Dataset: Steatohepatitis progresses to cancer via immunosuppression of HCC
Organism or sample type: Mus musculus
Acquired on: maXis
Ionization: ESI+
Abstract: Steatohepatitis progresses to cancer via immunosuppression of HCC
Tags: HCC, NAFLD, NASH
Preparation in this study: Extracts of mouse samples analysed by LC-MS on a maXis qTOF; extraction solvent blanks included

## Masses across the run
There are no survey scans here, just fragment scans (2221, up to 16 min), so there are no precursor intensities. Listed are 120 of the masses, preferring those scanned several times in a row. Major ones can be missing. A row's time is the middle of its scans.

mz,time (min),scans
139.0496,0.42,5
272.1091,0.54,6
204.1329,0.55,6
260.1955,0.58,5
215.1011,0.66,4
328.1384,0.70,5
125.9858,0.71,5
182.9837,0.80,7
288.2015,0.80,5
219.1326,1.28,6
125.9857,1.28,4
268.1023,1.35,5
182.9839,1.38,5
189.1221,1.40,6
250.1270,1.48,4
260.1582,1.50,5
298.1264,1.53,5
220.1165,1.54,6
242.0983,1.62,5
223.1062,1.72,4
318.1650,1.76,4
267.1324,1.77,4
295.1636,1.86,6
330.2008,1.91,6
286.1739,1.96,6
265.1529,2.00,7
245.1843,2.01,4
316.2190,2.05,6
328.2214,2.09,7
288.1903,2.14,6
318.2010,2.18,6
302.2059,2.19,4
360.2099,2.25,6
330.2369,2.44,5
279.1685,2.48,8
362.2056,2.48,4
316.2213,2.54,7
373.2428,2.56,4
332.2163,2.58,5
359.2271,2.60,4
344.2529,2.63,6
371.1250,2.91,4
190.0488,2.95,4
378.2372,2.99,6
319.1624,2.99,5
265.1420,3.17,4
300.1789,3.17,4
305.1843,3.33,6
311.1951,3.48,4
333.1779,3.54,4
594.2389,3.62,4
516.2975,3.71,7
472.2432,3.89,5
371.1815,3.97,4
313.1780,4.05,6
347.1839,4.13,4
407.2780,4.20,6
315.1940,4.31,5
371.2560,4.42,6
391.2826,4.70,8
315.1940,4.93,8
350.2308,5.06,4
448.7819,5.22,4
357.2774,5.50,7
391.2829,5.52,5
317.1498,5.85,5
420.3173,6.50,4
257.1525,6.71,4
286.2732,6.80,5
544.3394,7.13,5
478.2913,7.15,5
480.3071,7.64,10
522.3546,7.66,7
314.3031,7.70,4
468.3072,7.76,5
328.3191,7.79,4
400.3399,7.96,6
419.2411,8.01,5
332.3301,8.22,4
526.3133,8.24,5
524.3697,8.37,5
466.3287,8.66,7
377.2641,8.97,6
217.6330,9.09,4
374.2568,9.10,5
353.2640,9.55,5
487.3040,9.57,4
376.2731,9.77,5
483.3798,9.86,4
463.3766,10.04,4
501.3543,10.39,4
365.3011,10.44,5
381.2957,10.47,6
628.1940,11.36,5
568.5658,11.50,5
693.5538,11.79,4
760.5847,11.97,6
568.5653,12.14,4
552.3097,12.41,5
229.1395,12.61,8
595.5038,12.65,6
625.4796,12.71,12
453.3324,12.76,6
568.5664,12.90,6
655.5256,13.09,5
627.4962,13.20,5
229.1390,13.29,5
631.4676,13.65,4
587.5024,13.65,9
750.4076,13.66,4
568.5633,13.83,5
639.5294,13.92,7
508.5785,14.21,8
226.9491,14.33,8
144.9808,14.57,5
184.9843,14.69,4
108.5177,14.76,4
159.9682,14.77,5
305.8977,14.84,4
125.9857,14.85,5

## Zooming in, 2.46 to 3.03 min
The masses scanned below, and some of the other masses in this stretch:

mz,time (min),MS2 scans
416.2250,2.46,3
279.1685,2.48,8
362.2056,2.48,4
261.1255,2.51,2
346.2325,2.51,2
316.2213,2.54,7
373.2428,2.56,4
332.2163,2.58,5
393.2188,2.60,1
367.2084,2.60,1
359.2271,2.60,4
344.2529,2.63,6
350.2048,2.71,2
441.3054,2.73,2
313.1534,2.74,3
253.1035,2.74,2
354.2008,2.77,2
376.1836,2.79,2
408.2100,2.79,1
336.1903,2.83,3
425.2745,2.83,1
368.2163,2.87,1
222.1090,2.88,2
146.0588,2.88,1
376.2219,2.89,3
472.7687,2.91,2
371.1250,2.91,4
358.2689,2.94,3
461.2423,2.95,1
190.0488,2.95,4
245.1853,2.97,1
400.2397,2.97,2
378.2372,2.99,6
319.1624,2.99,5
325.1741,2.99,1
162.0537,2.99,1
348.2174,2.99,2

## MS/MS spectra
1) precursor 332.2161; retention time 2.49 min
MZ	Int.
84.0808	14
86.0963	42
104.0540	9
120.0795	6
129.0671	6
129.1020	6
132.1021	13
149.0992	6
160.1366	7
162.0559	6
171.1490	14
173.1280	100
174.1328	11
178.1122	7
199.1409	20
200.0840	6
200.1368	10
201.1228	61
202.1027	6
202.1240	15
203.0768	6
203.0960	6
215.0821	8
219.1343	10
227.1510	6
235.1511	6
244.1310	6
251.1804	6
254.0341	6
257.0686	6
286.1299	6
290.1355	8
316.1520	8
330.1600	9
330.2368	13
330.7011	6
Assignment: Likely formula C15H29N3O5 ([M+H]+, ion C15H30N3O5+). A better scan would help confirm this. (p = 0.91).
Fragment ions:
  84.0808 = C5H10N+
  86.0963 = C5H12N+
  120.0795 = C8H10N+
  129.0671 = C5H9N2O2+
  129.1020 = C6H13N2O+
  132.1021 = C6H14NO2+
  162.0559 = C9H8NO2+
  171.1490 = C9H19N2O+ (loss of C6H11NO4)
  173.1280 = C8H17N2O2+ (loss of C7H13NO3)
  201.1228 = C9H17N2O3+ (loss of C6H13NO2)
  219.1343 = C9H19N2O4+ (loss of C6H11NO)

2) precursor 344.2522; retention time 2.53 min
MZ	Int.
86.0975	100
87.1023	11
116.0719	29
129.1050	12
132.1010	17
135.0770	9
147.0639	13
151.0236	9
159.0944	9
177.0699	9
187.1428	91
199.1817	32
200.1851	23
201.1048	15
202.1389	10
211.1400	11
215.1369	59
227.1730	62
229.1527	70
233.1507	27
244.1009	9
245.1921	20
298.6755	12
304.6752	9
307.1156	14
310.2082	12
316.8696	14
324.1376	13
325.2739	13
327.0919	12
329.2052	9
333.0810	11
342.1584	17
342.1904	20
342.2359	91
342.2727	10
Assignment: Likely formula C17H33N3O4 ([M+H]+, ion C17H34N3O4+). A better scan would help confirm this. (p = 0.86).
Fragment ions:
  86.0975 = C5H12N+
  116.0719 = C5H10NO2+
  132.1010 = C6H14NO2+
  135.0770 = C4H11N2O3+
  177.0699 = C14H9+
  187.1428 = C9H19N2O2+ (loss of C8H15NO2)
  199.1817 = C11H23N2O+ (loss of C6H11NO3)
  215.1369 = C10H19N2O3+ (loss of C7H15NO)
  227.1730 = C12H23N2O2+ (loss of C5H11NO2)
  229.1527 = C11H21N2O3+ (loss of C6H13NO)
  233.1507 = C10H21N2O4+ (loss of C7H13N)

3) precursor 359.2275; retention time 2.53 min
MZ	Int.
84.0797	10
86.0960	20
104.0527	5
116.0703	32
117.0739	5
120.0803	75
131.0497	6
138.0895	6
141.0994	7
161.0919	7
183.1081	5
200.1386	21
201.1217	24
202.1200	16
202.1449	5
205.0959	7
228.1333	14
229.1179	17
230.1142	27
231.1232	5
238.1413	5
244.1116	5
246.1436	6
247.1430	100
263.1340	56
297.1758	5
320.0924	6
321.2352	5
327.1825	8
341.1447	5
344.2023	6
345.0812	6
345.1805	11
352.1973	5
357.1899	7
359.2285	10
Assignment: Tentative composition C16H31N4O5+. (p = 0.59).
Fragment ions:
  84.0797 = C5H10N+
  86.0960 = C5H12N+
  116.0703 = C5H10NO2+
  120.0803 = C8H10N+
  131.0497 = C9H7O+
  161.0919 = C6H13N2O3+ (loss of C10H18N2O2)
  183.1081 = C4H15N4O4+ (loss of C12H16O)
  200.1386 = C9H18N3O2+ (loss of C7H13NO3)
  201.1217 = C9H17N2O3+ (loss of C7H14N2O2)
  228.1333 = C10H18N3O3+ (loss of C6H13NO2)
  229.1179 = C10H17N2O4+ (loss of C6H14N2O)
  230.1142 = C9H16N3O4+ (loss of C7H15NO)
  246.1436 = C10H20N3O4+ (loss of C6H11NO)
  247.1430 = C14H19N2O2+
  263.1340 = C9H19N4O5+ (loss of C7H12)
  359.2285 = C16H31N4O5+ precursor

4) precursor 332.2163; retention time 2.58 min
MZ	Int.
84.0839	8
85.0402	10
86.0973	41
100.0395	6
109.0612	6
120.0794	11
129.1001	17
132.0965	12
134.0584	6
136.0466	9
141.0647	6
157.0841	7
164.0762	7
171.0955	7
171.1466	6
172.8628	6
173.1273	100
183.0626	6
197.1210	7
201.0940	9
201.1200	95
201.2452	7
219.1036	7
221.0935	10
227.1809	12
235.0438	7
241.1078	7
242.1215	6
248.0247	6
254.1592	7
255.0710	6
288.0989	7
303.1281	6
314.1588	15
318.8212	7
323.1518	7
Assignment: Tentative composition C15H30N3O5+. A better scan would help confirm this.

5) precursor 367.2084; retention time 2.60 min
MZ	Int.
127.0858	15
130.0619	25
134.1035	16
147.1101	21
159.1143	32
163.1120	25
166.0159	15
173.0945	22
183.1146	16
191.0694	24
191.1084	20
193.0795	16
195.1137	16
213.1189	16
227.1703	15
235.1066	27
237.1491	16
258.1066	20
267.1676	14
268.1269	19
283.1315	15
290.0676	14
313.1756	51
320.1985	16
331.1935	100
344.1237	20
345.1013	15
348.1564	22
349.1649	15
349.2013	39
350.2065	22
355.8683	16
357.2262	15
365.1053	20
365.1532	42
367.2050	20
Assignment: Tentative composition C20H31O6+. A better scan would help confirm this.

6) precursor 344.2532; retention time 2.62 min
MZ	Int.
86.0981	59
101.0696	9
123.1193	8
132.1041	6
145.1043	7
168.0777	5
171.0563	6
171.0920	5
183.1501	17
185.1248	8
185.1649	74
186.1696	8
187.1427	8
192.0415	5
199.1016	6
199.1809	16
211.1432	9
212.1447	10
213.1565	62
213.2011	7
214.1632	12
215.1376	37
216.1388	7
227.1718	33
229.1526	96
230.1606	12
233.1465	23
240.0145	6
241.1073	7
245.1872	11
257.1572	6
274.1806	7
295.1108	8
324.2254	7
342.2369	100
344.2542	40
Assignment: Likely formula C17H33N3O4 ([M+H]+, ion C17H34N3O4+).

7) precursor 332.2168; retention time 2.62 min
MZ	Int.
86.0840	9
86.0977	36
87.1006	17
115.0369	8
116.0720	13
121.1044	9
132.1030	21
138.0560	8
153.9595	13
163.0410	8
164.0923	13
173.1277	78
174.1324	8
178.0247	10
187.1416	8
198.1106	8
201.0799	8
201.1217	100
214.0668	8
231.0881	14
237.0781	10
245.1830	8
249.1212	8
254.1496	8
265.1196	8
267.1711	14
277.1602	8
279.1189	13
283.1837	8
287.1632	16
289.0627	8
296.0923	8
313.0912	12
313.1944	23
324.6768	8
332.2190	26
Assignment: Tentative composition C15H30N3O5+. A better scan would help confirm this. (p = 0.82).
Fragment ions:
  86.0977 = C5H12N+
  116.0720 = C5H10NO2+
  132.1030 = C6H14NO2+
  138.0560 = C7H8NO2+
  164.0923 = C6H14NO4+ (loss of C9H16N2O)
  173.1277 = C8H17N2O2+ (loss of C7H13NO3)
  198.1106 = C10H16NO3+ (loss of C5H14N2O2)
  201.1217 = C9H17N2O3+ (loss of C6H13NO2)
  254.1496 = C12H20N3O3+
  267.1711 = C14H23N2O3+
  332.2190 = C15H30N3O5+ precursor
Structure candidates for C15H29N3O5 [M+H]+, most likely first:
  0.10 Ser-Ile-Ile, CCC(C)C(NC(=O)C(NC(=O)C(N)CO)C(C)CC)C(=O)O
  0.09 Ser-Ile-Leu, CCC(C)C(NC(=O)C(N)CO)C(=O)NC(CC(C)C)C(=O)O
  0.08 Ser-Leu-Leu, CC(C)CC(NC(=O)C(CC(C)C)NC(=O)C(N)CO)C(=O)O
  0.06 Ser-Leu-Ile, CCC(C)C(NC(=O)C(CC(C)C)NC(=O)C(N)CO)C(=O)O
  0.04 Thr-Val-Leu, CC(C)CC(NC(=O)C(NC(=O)C(N)C(C)O)C(C)C)C(=O)O
  0.63 none of these

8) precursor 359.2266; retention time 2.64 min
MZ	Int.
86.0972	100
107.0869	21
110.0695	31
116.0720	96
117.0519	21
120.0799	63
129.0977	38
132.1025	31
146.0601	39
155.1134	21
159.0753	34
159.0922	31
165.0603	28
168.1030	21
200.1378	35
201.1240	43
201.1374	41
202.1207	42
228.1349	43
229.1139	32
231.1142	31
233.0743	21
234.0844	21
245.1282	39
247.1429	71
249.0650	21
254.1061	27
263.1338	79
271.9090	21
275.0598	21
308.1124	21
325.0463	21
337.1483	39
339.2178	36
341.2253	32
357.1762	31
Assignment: Likely formula C16H30N4O5 ([M+H]+, ion C16H31N4O5+). A better scan would help confirm this. (p = 0.88).
Fragment ions:
  86.0972 = C5H12N+
  107.0869 = C8H11+
  110.0695 = C5H8N3+
  116.0720 = C5H10NO2+
  120.0799 = C8H10N+
  132.1025 = C6H14NO2+
  146.0601 = C9H8NO+
  159.0753 = C6H11N2O3+
  159.0922 = C10H11N2+
  168.1030 = C9H14NO2+ (loss of C7H17N3O3)
  200.1378 = C9H18N3O2+ (loss of C7H13NO3)
  201.1240 = C9H17N2O3+ (loss of C7H14N2O2)
  201.1374 = C13H17N2+
  202.1207 = C13H16NO+
  228.1349 = C10H18N3O3+ (loss of C6H13NO2)
  231.1142 = C13H15N2O2+
  245.1282 = C14H17N2O2+
  247.1429 = C14H19N2O2+
  263.1338 = C9H19N4O5+ (loss of C7H12)

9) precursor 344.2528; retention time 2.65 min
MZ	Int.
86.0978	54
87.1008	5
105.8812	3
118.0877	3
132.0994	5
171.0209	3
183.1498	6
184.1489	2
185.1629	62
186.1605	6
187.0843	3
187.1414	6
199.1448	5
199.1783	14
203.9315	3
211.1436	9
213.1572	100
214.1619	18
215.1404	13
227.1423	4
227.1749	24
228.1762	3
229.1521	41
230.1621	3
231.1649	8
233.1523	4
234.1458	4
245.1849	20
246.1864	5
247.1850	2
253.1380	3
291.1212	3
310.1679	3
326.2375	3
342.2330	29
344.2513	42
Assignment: Likely formula C17H33N3O4 ([M+H]+, ion C17H34N3O4+). (p = 0.98).
Fragment ions:
  86.0978 = C5H12N+
  183.1498 = C10H19N2O+ (loss of C7H15NO3)
  185.1629 = C10H21N2O+ (loss of C7H13NO3)
  186.1605 = C9H20N3O+ (loss of C8H14O3)
  199.1448 = C10H19N2O2+ (loss of C7H15NO2)
  199.1783 = C11H23N2O+ (loss of C6H11NO3)
  211.1436 = C11H19N2O2+ (loss of C6H15NO2)
  215.1404 = C10H19N2O3+ (loss of C7H15NO)
  227.1749 = C12H23N2O2+ (loss of C5H11NO2)
  229.1521 = C11H21N2O3+ (loss of C6H13NO)
  245.1849 = C12H25N2O3+ (loss of C5H9NO)
  344.2513 = C17H34N3O4+ precursor

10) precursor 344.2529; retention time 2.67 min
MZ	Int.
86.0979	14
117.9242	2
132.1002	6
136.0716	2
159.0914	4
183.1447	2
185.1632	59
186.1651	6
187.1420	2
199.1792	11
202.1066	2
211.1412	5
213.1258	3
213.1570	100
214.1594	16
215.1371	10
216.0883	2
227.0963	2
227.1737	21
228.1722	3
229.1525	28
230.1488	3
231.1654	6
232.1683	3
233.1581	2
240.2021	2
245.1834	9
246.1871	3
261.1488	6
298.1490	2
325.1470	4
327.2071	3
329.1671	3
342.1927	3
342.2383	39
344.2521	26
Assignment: Ion formula C17H34N3O4+; adduct and structure open.

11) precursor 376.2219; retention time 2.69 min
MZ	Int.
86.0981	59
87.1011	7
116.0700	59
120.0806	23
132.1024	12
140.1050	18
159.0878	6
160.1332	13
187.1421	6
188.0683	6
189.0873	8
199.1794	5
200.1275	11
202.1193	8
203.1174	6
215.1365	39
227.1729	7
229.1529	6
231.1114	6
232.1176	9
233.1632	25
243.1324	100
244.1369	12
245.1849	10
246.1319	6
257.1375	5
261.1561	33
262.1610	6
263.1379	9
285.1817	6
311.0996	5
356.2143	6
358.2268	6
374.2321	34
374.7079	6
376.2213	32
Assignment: Tentative composition C20H30N3O4+. (p = 0.58).
Fragment ions:
  86.0981 = C5H12N+
  116.0700 = C5H10NO2+
  120.0806 = C8H10N+
  132.1024 = C6H14NO2+
  160.1332 = C8H18NO2+
  187.1421 = C9H19N2O2+ (loss of C11H11NO2)
  188.0683 = C6H10N3O4+ (loss of C14H20)
  189.0873 = C7H13N2O4+ (loss of C13H17N)
  199.1794 = C11H23N2O+ (loss of C9H7NO3)
  200.1275 = C10H18NO3+ (loss of C10H12N2O)
  202.1193 = C8H16N3O3+ (loss of C12H14O)
  203.1174 = C12H15N2O+ (loss of C8H15NO3)
  215.1365 = C10H19N2O3+ (loss of C10H11NO)
  227.1729 = C12H23N2O2+ (loss of C8H7NO2)
  229.1529 = C11H21N2O3+ (loss of C9H9NO)
  231.1114 = C13H15N2O2+ (loss of C7H15NO2)
  233.1632 = C14H21N2O+ (loss of C6H9NO3)
  243.1324 = C11H19N2O4+ (loss of C9H11N)
  245.1849 = C12H25N2O3+ (loss of C8H5NO)
  263.1379 = C14H19N2O3+ (loss of C6H11NO)
  376.2213 = C20H30N3O4+ precursor
Structure candidates for C20H29N3O4 [M+H]+, most likely first:
  0.21 Leu-Phe-Pro, CC(C)CC(N)C(=O)NC(Cc1ccccc1)C(=O)N1CCCC1C(=O)O
  0.17 Ile-Phe-Pro, CCC(C)C(N)C(=O)NC(Cc1ccccc1)C(=O)N1CCCC1C(=O)O
  0.07 Phe-Leu-Pro, CC(C)CC(NC(=O)C(N)Cc1ccccc1)C(=O)N1CCCC1C(=O)O
  0.04 Phe-Ile-Pro, CCC(C)C(NC(=O)C(N)Cc1ccccc1)C(=O)N1CCCC1C(=O)O
  0.51 none of these

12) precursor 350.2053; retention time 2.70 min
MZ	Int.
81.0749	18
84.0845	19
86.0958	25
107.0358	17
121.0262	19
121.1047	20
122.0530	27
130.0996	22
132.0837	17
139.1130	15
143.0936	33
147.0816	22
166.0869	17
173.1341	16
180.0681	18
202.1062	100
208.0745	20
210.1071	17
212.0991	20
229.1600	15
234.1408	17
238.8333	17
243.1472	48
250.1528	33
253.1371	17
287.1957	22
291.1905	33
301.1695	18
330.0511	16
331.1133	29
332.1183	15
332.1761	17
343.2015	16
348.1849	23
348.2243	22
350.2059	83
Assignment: Tentative composition C18H28N3O4+. A better scan would help confirm this. (p = 0.76).
Fragment ions:
  86.0958 = C5H12N+
  139.1130 = C9H15O+
  147.0816 = C10H11O+
  166.0869 = C9H12NO2+ (loss of C9H16N2O2)
  173.1341 = C13H17+ (loss of C5H11N3O4)
  202.1062 = C9H16NO4+ (loss of C9H12N2)
  229.1600 = C16H21O+ (loss of C2H7N3O3)
  243.1472 = C15H19N2O+ (loss of C3H9NO3)
  250.1528 = C13H20N3O2+ (loss of C5H8O2)
  350.2059 = C18H28N3O4+ precursor
Structure candidates for C18H27N3O4 [M+H]+, most likely first:
  0.10 Leu-Ala-Phe, CC(C)CC(N)C(=O)NC(C)C(=O)NC(Cc1ccccc1)C(=O)O
  0.09 Ala-Leu-Phe, CC(C)CC(NC(=O)C(C)N)C(=O)NC(Cc1ccccc1)C(=O)O
  0.07 Ile-Ala-Phe, CCC(C)C(N)C(=O)NC(C)C(=O)NC(Cc1ccccc1)C(=O)O
  0.05 Ala-Ile-Phe, CCC(C)C(NC(=O)C(C)N)C(=O)NC(Cc1ccccc1)C(=O)O
  0.69 none of these

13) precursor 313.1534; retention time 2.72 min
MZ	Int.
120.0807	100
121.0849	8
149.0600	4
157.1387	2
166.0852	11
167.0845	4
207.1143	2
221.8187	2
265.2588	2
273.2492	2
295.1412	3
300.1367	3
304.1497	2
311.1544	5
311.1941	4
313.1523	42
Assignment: Likely Phe-Phe, NC(Cc1ccccc1)C(=O)NC(Cc1ccccc1)C(=O)O or a close isomer (C18H20N2O3, [M+H]+). (p = 0.82). Class: Carboxylic acids and derivatives.
Fragment ions:
  120.0807 = C8H10N+ (loss of C10H11NO3)
  166.0852 = C9H12NO2+ (loss of C9H9NO)
  167.0845 = C13H11+ (loss of C5H10N2O3)
  313.1523 = C18H21N2O3+ precursor

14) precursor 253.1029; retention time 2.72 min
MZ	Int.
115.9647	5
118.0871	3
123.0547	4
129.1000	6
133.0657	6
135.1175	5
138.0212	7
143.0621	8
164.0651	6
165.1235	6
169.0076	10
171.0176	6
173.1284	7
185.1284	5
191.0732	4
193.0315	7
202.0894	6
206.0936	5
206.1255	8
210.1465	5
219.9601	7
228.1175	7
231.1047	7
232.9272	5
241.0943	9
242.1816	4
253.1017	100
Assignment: Tentative composition C11H18NaO5+. This ion alone may not settle the call.

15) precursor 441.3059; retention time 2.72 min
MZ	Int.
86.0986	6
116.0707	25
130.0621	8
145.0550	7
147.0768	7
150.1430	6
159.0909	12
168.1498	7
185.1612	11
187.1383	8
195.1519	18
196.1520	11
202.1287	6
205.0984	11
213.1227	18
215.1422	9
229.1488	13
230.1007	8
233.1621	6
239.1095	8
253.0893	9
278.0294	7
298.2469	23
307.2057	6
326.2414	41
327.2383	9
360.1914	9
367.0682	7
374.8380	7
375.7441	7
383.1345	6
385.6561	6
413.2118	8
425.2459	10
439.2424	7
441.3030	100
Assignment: Ion formula C22H41N4O5+; adduct and structure open. A better scan would help confirm this.

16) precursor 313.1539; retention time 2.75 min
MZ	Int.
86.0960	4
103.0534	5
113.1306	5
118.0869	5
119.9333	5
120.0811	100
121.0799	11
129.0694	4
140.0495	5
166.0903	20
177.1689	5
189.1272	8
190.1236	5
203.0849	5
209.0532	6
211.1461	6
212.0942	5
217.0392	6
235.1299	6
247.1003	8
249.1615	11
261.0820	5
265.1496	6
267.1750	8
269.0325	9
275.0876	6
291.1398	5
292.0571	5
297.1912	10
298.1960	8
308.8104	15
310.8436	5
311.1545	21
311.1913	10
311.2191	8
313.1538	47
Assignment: [M+H]+ of C18H20N2O3; a weak lead is Phe-Phe, NC(Cc1ccccc1)C(=O)NC(Cc1ccccc1)C(=O)O or something close to it. (p = 0.58). Class: Carboxylic acids and derivatives.
Fragment ions:
  86.0960 = C5H12N+
  103.0534 = C8H7+
  118.0869 = C5H12NO2+ (loss of C13H9NO)
  120.0811 = C8H10N+ (loss of C10H11NO3)
  129.0694 = C10H9+ (loss of C8H12N2O3)
  140.0495 = C10H6N+ (loss of C8H15NO3)
  189.1272 = C13H17O+ (loss of C5H4N2O2)
  190.1236 = C12H16NO+ (loss of C6H5NO2)
  203.0849 = C16H11+
  313.1538 = C18H21N2O3+ precursor

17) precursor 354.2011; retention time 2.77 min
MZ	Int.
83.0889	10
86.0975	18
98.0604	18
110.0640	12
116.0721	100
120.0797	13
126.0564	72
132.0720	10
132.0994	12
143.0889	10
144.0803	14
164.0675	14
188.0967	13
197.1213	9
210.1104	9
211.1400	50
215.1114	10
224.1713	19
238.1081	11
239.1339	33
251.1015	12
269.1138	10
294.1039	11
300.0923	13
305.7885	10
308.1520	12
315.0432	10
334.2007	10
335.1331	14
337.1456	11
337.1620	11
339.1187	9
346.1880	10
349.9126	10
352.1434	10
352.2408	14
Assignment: Tentative composition C17H28N3O5+. A better scan would help confirm this. (p = 0.81).
Fragment ions:
  86.0975 = C5H12N+
  98.0604 = C5H8NO+
  116.0721 = C5H10NO2+
  120.0797 = C8H10N+
  126.0564 = C6H8NO2+
  144.0803 = C10H10N+
  238.1081 = C12H16NO4+ (loss of C5H12N2O)
  251.1015 = C12H15N2O4+ (loss of C5H13NO)
  269.1138 = C12H17N2O5+ (loss of C5H11N)
  308.1520 = C16H22NO5+ (loss of CH6N2)

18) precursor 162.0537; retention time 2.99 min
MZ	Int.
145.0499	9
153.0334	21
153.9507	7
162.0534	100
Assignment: Ion formula C9H8NO2+; adduct and structure open. Possibly formed in the source.

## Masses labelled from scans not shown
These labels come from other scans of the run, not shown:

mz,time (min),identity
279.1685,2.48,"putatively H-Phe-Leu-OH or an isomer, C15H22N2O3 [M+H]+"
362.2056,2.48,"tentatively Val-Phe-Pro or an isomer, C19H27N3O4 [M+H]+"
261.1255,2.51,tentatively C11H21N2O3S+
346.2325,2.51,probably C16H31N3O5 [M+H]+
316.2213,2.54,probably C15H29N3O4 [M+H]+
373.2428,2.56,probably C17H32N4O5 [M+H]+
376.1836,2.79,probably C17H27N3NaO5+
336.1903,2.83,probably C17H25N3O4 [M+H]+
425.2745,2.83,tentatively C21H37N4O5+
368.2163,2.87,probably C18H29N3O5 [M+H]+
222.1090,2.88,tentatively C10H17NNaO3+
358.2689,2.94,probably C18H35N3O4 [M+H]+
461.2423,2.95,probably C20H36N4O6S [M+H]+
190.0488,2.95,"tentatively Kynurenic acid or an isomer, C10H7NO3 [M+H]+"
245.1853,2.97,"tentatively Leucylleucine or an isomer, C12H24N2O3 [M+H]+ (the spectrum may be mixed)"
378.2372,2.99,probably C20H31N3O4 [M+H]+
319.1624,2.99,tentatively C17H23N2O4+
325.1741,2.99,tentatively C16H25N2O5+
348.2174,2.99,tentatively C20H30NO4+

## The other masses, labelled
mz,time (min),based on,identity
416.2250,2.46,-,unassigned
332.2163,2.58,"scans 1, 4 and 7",probably C15H29N3O5 [M+H]+
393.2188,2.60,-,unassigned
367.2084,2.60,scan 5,tentatively C20H31O6+
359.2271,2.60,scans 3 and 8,probably C16H30N4O5 [M+H]+
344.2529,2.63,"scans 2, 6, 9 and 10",probably C17H33N3O4 [M+H]+
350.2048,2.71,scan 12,tentatively C18H28N3O4+
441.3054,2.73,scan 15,probably C22H41N4O5+
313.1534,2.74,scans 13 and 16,"likely Phe-Phe or an isomer, C18H20N2O3 [M+H]+"
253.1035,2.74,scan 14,tentatively C11H18NaO5+
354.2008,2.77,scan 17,tentatively C17H28N3O5+
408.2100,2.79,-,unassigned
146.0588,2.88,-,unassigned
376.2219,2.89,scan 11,tentatively C20H30N3O4+
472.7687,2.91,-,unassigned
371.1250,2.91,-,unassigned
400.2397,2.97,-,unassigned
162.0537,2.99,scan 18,probably C9H8NO2+